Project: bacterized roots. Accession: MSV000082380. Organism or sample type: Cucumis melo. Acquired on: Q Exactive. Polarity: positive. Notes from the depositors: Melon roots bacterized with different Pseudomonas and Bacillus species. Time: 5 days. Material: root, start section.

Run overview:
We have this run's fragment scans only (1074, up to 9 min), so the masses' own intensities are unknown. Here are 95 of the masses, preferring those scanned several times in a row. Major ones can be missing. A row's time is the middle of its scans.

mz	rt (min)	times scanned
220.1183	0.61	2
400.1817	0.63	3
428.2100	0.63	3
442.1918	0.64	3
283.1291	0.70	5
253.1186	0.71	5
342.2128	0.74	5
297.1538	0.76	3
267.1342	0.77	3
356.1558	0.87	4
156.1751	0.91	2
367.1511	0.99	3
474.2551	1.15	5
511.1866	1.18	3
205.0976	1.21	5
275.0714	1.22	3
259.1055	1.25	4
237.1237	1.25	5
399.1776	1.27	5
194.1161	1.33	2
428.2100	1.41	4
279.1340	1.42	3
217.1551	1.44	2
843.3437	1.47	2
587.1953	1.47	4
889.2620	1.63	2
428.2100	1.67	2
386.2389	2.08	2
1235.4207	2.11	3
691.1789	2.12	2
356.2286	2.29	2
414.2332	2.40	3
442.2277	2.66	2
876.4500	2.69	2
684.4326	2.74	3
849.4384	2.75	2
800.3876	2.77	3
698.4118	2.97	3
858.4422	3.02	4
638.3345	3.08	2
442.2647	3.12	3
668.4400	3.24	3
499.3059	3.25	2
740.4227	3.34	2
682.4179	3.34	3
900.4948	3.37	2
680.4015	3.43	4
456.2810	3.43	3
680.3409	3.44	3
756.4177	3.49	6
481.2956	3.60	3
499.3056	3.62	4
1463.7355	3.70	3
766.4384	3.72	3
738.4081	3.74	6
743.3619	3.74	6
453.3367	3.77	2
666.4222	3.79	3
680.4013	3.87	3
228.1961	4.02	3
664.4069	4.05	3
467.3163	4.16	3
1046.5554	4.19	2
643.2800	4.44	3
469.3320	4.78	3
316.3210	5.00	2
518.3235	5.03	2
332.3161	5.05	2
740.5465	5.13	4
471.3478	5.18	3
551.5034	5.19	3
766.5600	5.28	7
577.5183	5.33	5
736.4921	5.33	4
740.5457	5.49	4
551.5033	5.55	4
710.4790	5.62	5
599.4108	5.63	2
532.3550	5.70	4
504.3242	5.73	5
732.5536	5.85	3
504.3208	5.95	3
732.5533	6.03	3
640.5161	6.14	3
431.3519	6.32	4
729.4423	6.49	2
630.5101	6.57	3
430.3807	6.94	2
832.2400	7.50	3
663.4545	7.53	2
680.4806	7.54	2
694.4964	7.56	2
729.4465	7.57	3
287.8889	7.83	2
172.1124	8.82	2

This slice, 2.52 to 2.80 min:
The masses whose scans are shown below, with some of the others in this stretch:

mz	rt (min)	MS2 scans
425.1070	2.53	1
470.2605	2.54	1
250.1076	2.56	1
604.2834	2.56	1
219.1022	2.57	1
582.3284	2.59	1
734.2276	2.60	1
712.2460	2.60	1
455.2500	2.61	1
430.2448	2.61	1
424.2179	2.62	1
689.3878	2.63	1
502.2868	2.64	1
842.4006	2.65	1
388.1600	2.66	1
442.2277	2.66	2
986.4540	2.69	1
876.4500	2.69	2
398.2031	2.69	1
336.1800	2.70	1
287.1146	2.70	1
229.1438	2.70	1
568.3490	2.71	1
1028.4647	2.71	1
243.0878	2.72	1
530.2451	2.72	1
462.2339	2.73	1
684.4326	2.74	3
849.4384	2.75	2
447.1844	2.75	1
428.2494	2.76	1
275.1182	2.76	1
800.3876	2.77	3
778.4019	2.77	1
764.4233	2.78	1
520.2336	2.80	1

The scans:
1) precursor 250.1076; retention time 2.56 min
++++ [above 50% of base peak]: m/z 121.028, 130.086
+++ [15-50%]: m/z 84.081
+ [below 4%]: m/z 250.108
Ion C13H16NO4+, likely [M+H]+ of C13H15NO4; structure open.
Peak assignments:
  84.081 C5H10N+
  121.028 C7H5O2+
  130.086 C6H12NO2+
  250.108 C13H16NO4+ precursor
Chance of each structure for C13H15NO4 [M+H]+:
  1-(4-hydroxybenzoyl)piperidine-2-carboxylic acid, O=C(O)C1CCCCN1C(=O)c1ccc(O)cc1 (12%)
  1-(4-hydroxybenzoyl)-2-methylpyrrolidine-2-carboxylic acid, CC1(C(=O)O)CCCN1C(=O)c1ccc(O)cc1 (5%)
  other (83%)

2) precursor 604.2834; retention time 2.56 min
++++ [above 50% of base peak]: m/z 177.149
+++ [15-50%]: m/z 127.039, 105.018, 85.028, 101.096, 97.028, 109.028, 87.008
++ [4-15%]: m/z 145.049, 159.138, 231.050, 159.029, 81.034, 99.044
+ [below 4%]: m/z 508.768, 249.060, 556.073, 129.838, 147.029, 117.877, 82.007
Ion formula probably C24H46NO16+.
Peak assignments:
  81.034 C5H5O+
  85.028 C4H5O2+
  87.008 C3H3O3+
  97.028 C5H5O2+
  99.044 C5H7O2+
  101.096 C6H13O+
  105.018 C3H5O4+
  109.028 C6H5O2+
  127.039 C6H7O3+
  145.049 C6H9O4+
  159.029 C6H7O5+
  159.138 C9H19O2+
  177.149 C9H21O3+
  231.050 C9H11O7+

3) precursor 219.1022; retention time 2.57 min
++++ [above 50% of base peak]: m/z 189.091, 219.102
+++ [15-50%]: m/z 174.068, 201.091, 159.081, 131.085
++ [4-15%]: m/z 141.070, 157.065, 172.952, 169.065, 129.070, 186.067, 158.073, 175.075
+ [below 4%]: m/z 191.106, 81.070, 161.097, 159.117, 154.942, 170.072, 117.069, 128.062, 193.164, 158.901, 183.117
Composition C13H15O3+; not identified further.
Peak assignments:
  129.070 C10H9+ (loss of C3H6O3)
  131.085 C10H11+ (loss of C3H4O3)
  141.070 C11H9+ (loss of C2H6O3)
  157.065 C11H9O+ (loss of C2H6O2)
  159.081 C11H11O+ (loss of C2H4O2)
  169.065 C12H9O+
  174.068 C11H10O2+•
  175.075 C11H11O2+ (loss of C2H4O)
  189.091 C12H13O2+ (loss of CH2O)
  201.091 C13H13O2+ (loss of H2O)
  219.102 C13H15O3+ precursor

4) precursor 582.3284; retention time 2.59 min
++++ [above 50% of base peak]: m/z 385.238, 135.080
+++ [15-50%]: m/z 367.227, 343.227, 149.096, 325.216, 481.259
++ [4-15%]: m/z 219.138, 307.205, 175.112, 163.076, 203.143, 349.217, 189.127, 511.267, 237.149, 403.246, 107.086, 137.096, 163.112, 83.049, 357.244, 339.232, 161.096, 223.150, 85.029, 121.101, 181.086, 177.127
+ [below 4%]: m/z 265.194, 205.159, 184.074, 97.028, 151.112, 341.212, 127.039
Ion C30H48NO10+, likely [M+NH4]+ of C30H44O10; structure open.
Peak assignments:
  83.049 C5H7O+
  85.029 C4H5O2+
  107.086 C8H11+
  121.101 C9H13+
  135.080 C9H11O+
  137.096 C9H13O+
  149.096 C10H13O+
  161.096 C11H13O+
  163.076 C10H11O2+
  163.112 C11H15O+
  175.112 C12H15O+
  177.127 C12H17O+
  181.086 C10H13O3+
  189.127 C13H17O+
  203.143 C14H19O+
  219.138 C14H19O2+
  237.149 C14H21O3+
  307.205 C22H27O+
  325.216 C22H29O2+
  339.232 C23H31O2+
  343.227 C22H31O3+
  357.244 C23H33O3+
  385.238 C24H33O4+
  403.246 C24H35O5+
  481.259 C29H37O6+
  511.267 C30H39O7+
Chance of each structure for C30H44O10 [M+NH4]+:
  CC(=O)C1C(O)CC2(C)C3CC=C4C(CC(OC5OC(CO)C(O)C(O)C5O)C(=O)C4(C)C)C3(C)C(=O)CC12C (22%)
  other (78%)

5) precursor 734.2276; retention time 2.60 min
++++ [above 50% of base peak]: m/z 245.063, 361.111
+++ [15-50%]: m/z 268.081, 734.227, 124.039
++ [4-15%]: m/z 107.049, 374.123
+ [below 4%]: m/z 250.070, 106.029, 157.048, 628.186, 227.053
Tentative formulas, best first: C32H41NNaO17+, score 0.71. If right, neutral C32H41NO17, [M+Na]+. If C32H41NNaO17+: assigned product ions: 361.111 C13H22NaO10+, 268.081 C12H14NO6+, 245.063 C8H14NaO7+, 124.039 C6H6NO2+, 107.049 C7H7O+.

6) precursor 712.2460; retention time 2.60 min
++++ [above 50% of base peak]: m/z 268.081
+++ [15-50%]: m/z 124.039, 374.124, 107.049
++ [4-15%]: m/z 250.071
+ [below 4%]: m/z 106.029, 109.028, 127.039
Precursor ion composition C32H42NO17+; no structure assigned.
Peak assignments:
  107.049 C7H7O+
  250.071 C12H12NO5+
  268.081 C12H14NO6+
  374.124 C19H20NO7+

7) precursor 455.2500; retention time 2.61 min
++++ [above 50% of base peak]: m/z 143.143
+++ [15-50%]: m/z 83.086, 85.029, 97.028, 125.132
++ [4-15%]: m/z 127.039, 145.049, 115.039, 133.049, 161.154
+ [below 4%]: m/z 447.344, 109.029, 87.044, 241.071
Composition C20H39O11+; not identified further.
Peak assignments:
  83.086 C6H11+
  85.029 C4H5O2+
  97.028 C5H5O2+
  115.039 C5H7O3+
  125.132 C9H17+
  127.039 C6H7O3+
  133.049 C5H9O4+
  143.143 C9H19O+
  145.049 C6H9O4+
  161.154 C9H21O2+

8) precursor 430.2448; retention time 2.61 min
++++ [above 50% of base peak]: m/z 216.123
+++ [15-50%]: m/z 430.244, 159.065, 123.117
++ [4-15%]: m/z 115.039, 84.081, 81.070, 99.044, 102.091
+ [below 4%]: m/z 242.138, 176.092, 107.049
[M+H]+ of C21H35NO8, probably COC(=O)CCC(=O)OCCN1C(C)(C)CC(OC(=O)CCC(=O)OC)CC1(C)C.
Peak assignments:
  81.070 C6H9+
  84.081 C5H10N+ tetrahydropyridinium (piperidine type)
  99.044 C5H7O2+
  102.091 C5H12NO+
  115.039 C5H7O3+ (*C(=O)CCC(=O)OC)
  123.117 C9H15+
  159.065 C7H11O4+ (*CCOC(=O)CCC(=O)OC)
  216.123 C10H18NO4+
  430.244 C21H36NO8+ precursor
Chance of each structure for C21H35NO8 [M+H]+:
  COC(=O)CCC(=O)OCCN1C(C)(C)CC(OC(=O)CCC(=O)OC)CC1(C)C (78%)
  other (22%)

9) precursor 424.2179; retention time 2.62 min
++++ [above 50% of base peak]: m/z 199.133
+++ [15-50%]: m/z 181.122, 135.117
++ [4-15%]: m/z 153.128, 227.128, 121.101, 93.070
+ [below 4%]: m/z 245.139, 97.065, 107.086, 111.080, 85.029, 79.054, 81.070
Ion C18H34NO10+, likely [M+NH4]+ of C18H30O10; structure open.
Peak assignments:
  93.070 C7H9+
  121.101 C9H13+
  135.117 C10H15+
  153.128 C10H17O+
  181.122 C11H17O2+
  199.133 C11H19O3+
  227.128 C12H19O4+

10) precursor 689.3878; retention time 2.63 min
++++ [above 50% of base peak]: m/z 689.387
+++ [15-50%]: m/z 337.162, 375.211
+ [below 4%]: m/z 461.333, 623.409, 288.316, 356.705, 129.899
Ion formula probably C36H58NaO11+.
Peak assignments:
  337.162 C16H26NaO6+
  375.211 C29H27+
  689.387 C36H58NaO11+ precursor
Chance of each structure for C36H58O11 [M+Na]+:
  CC(C)(O)C=CC(O)C(C)(O)C1C(O)CC2(C)C3CC=C4C(CCC(OC5OC(CO)C(O)C(O)C5O)C4(C)C)C3(C)C(=O)CC12C (11%)
  other (89%)

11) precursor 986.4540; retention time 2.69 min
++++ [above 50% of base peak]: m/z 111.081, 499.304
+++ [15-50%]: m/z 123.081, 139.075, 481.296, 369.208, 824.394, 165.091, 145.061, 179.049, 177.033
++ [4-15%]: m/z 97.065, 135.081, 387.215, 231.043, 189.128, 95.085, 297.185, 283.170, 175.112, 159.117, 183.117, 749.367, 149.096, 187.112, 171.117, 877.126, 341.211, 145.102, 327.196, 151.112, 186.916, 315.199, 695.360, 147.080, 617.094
Fragments with one fitting formula: 171.117 C13H15+, 159.117 C12H15+, 151.112 C10H15O+, 149.096 C10H13O+, 145.102 C11H13+, 145.061 C5H9N2O3+, 135.081 C9H11O+, 123.081 C8H11O+, 111.081 C7H11O+, 97.065 C6H9O+, 95.085 C7H11+.

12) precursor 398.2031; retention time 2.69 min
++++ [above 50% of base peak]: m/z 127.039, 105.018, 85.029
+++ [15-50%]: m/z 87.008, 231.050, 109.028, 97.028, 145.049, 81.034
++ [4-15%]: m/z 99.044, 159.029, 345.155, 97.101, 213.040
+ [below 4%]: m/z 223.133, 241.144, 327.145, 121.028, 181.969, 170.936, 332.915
Ion C16H32NO10+, likely [M+NH4]+ of C16H28O10; structure open.
Peak assignments:
  81.034 C5H5O+
  85.029 C4H5O2+
  87.008 C3H3O3+
  97.028 C5H5O2+
  97.101 C7H13+
  99.044 C5H7O2+
  105.018 C3H5O4+
  109.028 C6H5O2+
  127.039 C6H7O3+
  145.049 C6H9O4+
  159.029 C6H7O5+
  213.040 C9H9O6+
  345.155 C16H25O8+ (loss of 2 H2O + NH3)

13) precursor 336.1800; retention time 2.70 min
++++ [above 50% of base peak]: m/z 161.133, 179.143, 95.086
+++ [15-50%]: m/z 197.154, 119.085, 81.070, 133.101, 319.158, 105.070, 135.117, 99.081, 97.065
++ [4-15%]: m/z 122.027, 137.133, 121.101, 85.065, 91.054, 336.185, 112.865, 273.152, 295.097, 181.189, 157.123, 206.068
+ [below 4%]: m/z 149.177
Losses from the precursor: C8H13NO5 to 133.101. Tentative formulas, best first: C18H26NO5+, score 0.55. If C18H26NO5+: peaks explained: 197.154 C12H21O2+, 179.143 C12H19O+, 161.133 C12H17+, 157.123 C9H17O2+, 137.133 C10H17+, 135.117 C10H15+, 133.101 C10H13+, 121.101 C9H13+, 119.085 C9H11+, 105.070 C8H9+, 99.081 C6H11O+, 97.065 C6H9O+, 95.086 C7H11+, 91.054 C7H7+, 85.065 C5H9O+, 81.070 C6H9+.

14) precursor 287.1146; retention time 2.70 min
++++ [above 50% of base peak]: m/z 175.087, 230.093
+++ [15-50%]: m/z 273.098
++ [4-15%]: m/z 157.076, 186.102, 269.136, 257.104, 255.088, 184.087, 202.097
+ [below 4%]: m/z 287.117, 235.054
Ion C14H15N4O3+, likely [M+H]+ of C14H14N4O3; structure open.
Peak assignments:
  157.076 C10H9N2+
  175.087 C10H11N2O+
  184.087 C11H10N3+
  186.102 C11H12N3+
  202.097 C11H12N3O+ (loss of C3H3NO2)
  230.093 C12H12N3O2+ (loss of C2H3NO)
  255.088 C13H11N4O2+ (loss of CH4O)
  257.104 C13H13N4O2+ (loss of CH2O)
  273.098 C13H13N4O3+ (loss of CH2)
  287.117 C14H15N4O3+ precursor
Chance of each structure for C14H14N4O3 [M+H]+:
  10-(methoxymethyl)-7,8-dimethylbenzo[g]pteridine-2,4-dione, COCn1c2nc(=O)[nH]c(=O)c-2nc2cc(C)c(C)cc21 (32%)
  10-(2-hydroxyethyl)-7,8-dimethylbenzo[g]pteridine-2,4-dione, Cc1cc2nc3c(=O)[nH]c(=O)nc-3n(CCO)c2cc1C (8%)
  COCn1c(=O)nc(O)c2nc3cc(C)c(C)cc3nc21 (in silico) (4%)
  Cc1cc2c(cc1C)[n+]([O-])c1c(=O)n(C)c(=O)nc-1n2C (3%)
  other (53%)

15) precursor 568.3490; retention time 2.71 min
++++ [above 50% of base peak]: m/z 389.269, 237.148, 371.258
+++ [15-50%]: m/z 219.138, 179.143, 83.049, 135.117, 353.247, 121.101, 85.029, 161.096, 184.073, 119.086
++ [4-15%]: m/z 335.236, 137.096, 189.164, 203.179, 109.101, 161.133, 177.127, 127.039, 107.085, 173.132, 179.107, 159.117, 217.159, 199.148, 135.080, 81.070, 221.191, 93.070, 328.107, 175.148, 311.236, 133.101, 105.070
Ion C30H50NO9+, likely [M+NH4]+ of C30H46O9; structure open.
Peak assignments:
  81.070 C6H9+
  83.049 C5H7O+
  85.029 C4H5O2+
  93.070 C7H9+
  105.070 C8H9+
  107.085 C8H11+
  109.101 C8H13+
  119.086 C9H11+
  121.101 C9H13+
  127.039 C6H7O3+
  133.101 C10H13+
  135.080 C9H11O+
  135.117 C10H15+
  137.096 C9H13O+
  159.117 C12H15+
  161.096 C11H13O+
  161.133 C12H17+
  173.132 C13H17+
  175.148 C13H19+
  177.127 C12H17O+
  179.107 C11H15O2+
  179.143 C12H19O+
  189.164 C14H21+
  199.148 C15H19+
  203.179 C15H23+
  217.159 C15H21O+
  219.138 C14H19O2+
  221.191 C15H25O+
  237.148 C14H21O3+
  311.236 C22H31O+
  371.258 C24H35O3+
  389.269 C24H37O4+

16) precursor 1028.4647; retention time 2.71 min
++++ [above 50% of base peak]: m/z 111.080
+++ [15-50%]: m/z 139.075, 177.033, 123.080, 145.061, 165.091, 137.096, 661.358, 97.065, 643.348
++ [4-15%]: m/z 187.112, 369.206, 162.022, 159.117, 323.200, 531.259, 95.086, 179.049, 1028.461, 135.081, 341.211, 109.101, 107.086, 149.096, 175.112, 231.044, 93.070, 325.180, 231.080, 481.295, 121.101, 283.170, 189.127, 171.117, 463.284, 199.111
Fragments with one fitting formula: 171.117 C13H15+, 159.117 C12H15+, 149.096 C10H13O+, 145.061 C5H9N2O3+, 135.081 C9H11O+, 121.101 C9H13+, 109.101 C8H13+, 107.086 C8H11+, 97.065 C6H9O+, 95.086 C7H11+, 93.070 C7H9+.

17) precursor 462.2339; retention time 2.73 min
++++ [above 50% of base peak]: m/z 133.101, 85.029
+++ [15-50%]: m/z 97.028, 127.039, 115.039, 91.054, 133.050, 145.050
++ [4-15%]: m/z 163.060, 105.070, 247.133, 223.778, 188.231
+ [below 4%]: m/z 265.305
Ion C21H36NO10+, likely [M+NH4]+ of C21H32O10; structure open.
Peak assignments:
  85.029 C4H5O2+
  91.054 C7H7+
  97.028 C5H5O2+
  105.070 C8H9+
  115.039 C5H7O3+
  127.039 C6H7O3+
  133.050 C5H9O4+
  133.101 C10H13+
  145.050 C6H9O4+
  163.060 C6H11O5+
  247.133 C15H19O3+
Chance of each structure for C21H32O10 [M+NH4]+:
  CC(C)c1ccc(COC2OC(COC3OCC(O)(CO)C3O)C(O)C(O)C2O)cc1 (in silico) (15%)
  CC(C)c1ccc(COC2OC(COC3OCC(O)C(O)C3O)C(O)C(O)C2O)cc1 (11%)
  other (74%)

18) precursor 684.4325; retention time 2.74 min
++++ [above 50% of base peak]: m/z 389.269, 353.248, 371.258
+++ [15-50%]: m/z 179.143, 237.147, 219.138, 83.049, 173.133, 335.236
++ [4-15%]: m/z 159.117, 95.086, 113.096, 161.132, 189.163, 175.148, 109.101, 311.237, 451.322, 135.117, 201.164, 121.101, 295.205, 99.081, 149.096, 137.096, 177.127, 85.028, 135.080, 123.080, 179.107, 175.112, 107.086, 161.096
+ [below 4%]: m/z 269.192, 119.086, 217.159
Ion C36H62NO11+, likely [M+NH4]+ of C36H58O11; structure open.
Peak assignments:
  83.049 C5H7O+
  85.028 C4H5O2+
  95.086 C7H11+
  99.081 C6H11O+
  107.086 C8H11+
  109.101 C8H13+
  113.096 C7H13O+
  121.101 C9H13+
  123.080 C8H11O+
  135.080 C9H11O+
  135.117 C10H15+
  137.096 C9H13O+
  149.096 C10H13O+
  159.117 C12H15+
  161.096 C11H13O+
  161.132 C12H17+
  173.133 C13H17+
  175.112 C12H15O+
  175.148 C13H19+
  177.127 C12H17O+
  179.107 C11H15O2+
  179.143 C12H19O+
  189.163 C14H21+
  201.164 C15H21+
  219.138 C14H19O2+
  295.205 C21H27O+
  311.237 C22H31O+
  335.236 C24H31O+
  353.248 C24H33O2+
  371.258 C24H35O3+
  389.269 C24H37O4+

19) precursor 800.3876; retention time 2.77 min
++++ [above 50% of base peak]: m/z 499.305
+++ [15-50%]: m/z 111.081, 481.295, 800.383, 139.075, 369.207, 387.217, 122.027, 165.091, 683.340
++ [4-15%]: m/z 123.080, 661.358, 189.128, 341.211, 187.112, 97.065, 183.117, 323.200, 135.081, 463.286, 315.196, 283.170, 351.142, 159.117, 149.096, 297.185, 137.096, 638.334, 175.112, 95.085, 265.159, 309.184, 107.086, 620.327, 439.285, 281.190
Ion C39H62NO14S+, likely [M+H]+ of C39H61NO14S; structure open. Likely class: Steroids and steroid derivatives.
Peak assignments:
  95.085 C7H11+
  97.065 C6H9O+
  107.086 C8H11+
  111.081 C7H11O+
  122.027 C3H8NO2S+
  123.080 C8H11O+
  135.081 C9H11O+
  137.096 C9H13O+
  139.075 C8H11O2+
  149.096 C10H13O+
  159.117 C12H15+
  165.091 C10H13O2+
  175.112 C12H15O+
  183.117 C14H15+
  187.112 C13H15O+
  189.128 C13H17O+
  265.159 C19H21O+
  281.190 C20H25O+
  283.170 C19H23O2+
  297.185 C20H25O2+
  309.184 C21H25O2+
  315.196 C20H27O3+
  323.200 C22H27O2+
  341.211 C22H29O3+
  369.207 C23H29O4+
  387.217 C23H31O5+
  439.285 C28H39O4+
  481.295 C30H41O5+
  499.305 C30H43O6+
  661.358 C36H53O11+
  683.340 C38H51O11+
  800.383 C39H62NO14S+ precursor
Chance of each structure for C39H61NO14S [M+H]+:
  CC1(C)C(=O)C(OC2OC(CO)C(O)C(O)C2O)CC2C1=CCC1C2(C)C(=O)CC2(C)C(C(C)(O)C(=O)CC(SCC(N)C(=O)O)C(C)(C)O)C(O)CC12C (in silico) (14%)
  other (86%)

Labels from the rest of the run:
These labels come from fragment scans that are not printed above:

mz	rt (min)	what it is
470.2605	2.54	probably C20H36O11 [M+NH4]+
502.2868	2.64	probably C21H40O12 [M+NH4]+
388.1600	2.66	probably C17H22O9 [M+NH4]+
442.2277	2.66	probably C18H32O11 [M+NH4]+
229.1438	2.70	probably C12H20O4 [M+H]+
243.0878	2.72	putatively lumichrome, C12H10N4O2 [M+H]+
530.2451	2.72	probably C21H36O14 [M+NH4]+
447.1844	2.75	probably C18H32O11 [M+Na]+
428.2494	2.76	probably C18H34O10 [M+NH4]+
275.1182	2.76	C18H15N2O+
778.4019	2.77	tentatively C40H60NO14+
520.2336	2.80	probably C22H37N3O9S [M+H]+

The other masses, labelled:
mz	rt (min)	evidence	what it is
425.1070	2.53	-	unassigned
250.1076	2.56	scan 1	probably C13H15NO4 [M+H]+
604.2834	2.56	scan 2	tentatively C24H46NO16+
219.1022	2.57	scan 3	C13H15O3+
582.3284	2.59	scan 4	probably C30H44O10 [M+NH4]+
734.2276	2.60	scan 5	unassigned
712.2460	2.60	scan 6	C32H42NO17+
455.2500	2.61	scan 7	C20H39O11+
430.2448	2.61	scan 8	likely COC(=O)CCC(=O)OCCN1C(C)(C)CC(OC(=O)CCC(=O)OC)CC1(C)C, C21H35NO8 [M+H]+, usually a lab contaminant
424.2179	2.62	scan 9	probably C18H30O10 [M+NH4]+
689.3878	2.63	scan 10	tentatively C36H58NaO11+
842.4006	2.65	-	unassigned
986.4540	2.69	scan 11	unassigned
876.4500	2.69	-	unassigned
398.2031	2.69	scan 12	probably C16H28O10 [M+NH4]+
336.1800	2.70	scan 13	unassigned
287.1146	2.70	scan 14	probably C14H14N4O3 [M+H]+
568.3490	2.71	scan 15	probably C30H46O9 [M+NH4]+
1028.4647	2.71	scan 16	unassigned
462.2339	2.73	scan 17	probably C21H32O10 [M+NH4]+
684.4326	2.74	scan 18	probably C36H58O11 [M+NH4]+
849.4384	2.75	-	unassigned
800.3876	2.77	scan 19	probably C39H61NO14S [M+H]+
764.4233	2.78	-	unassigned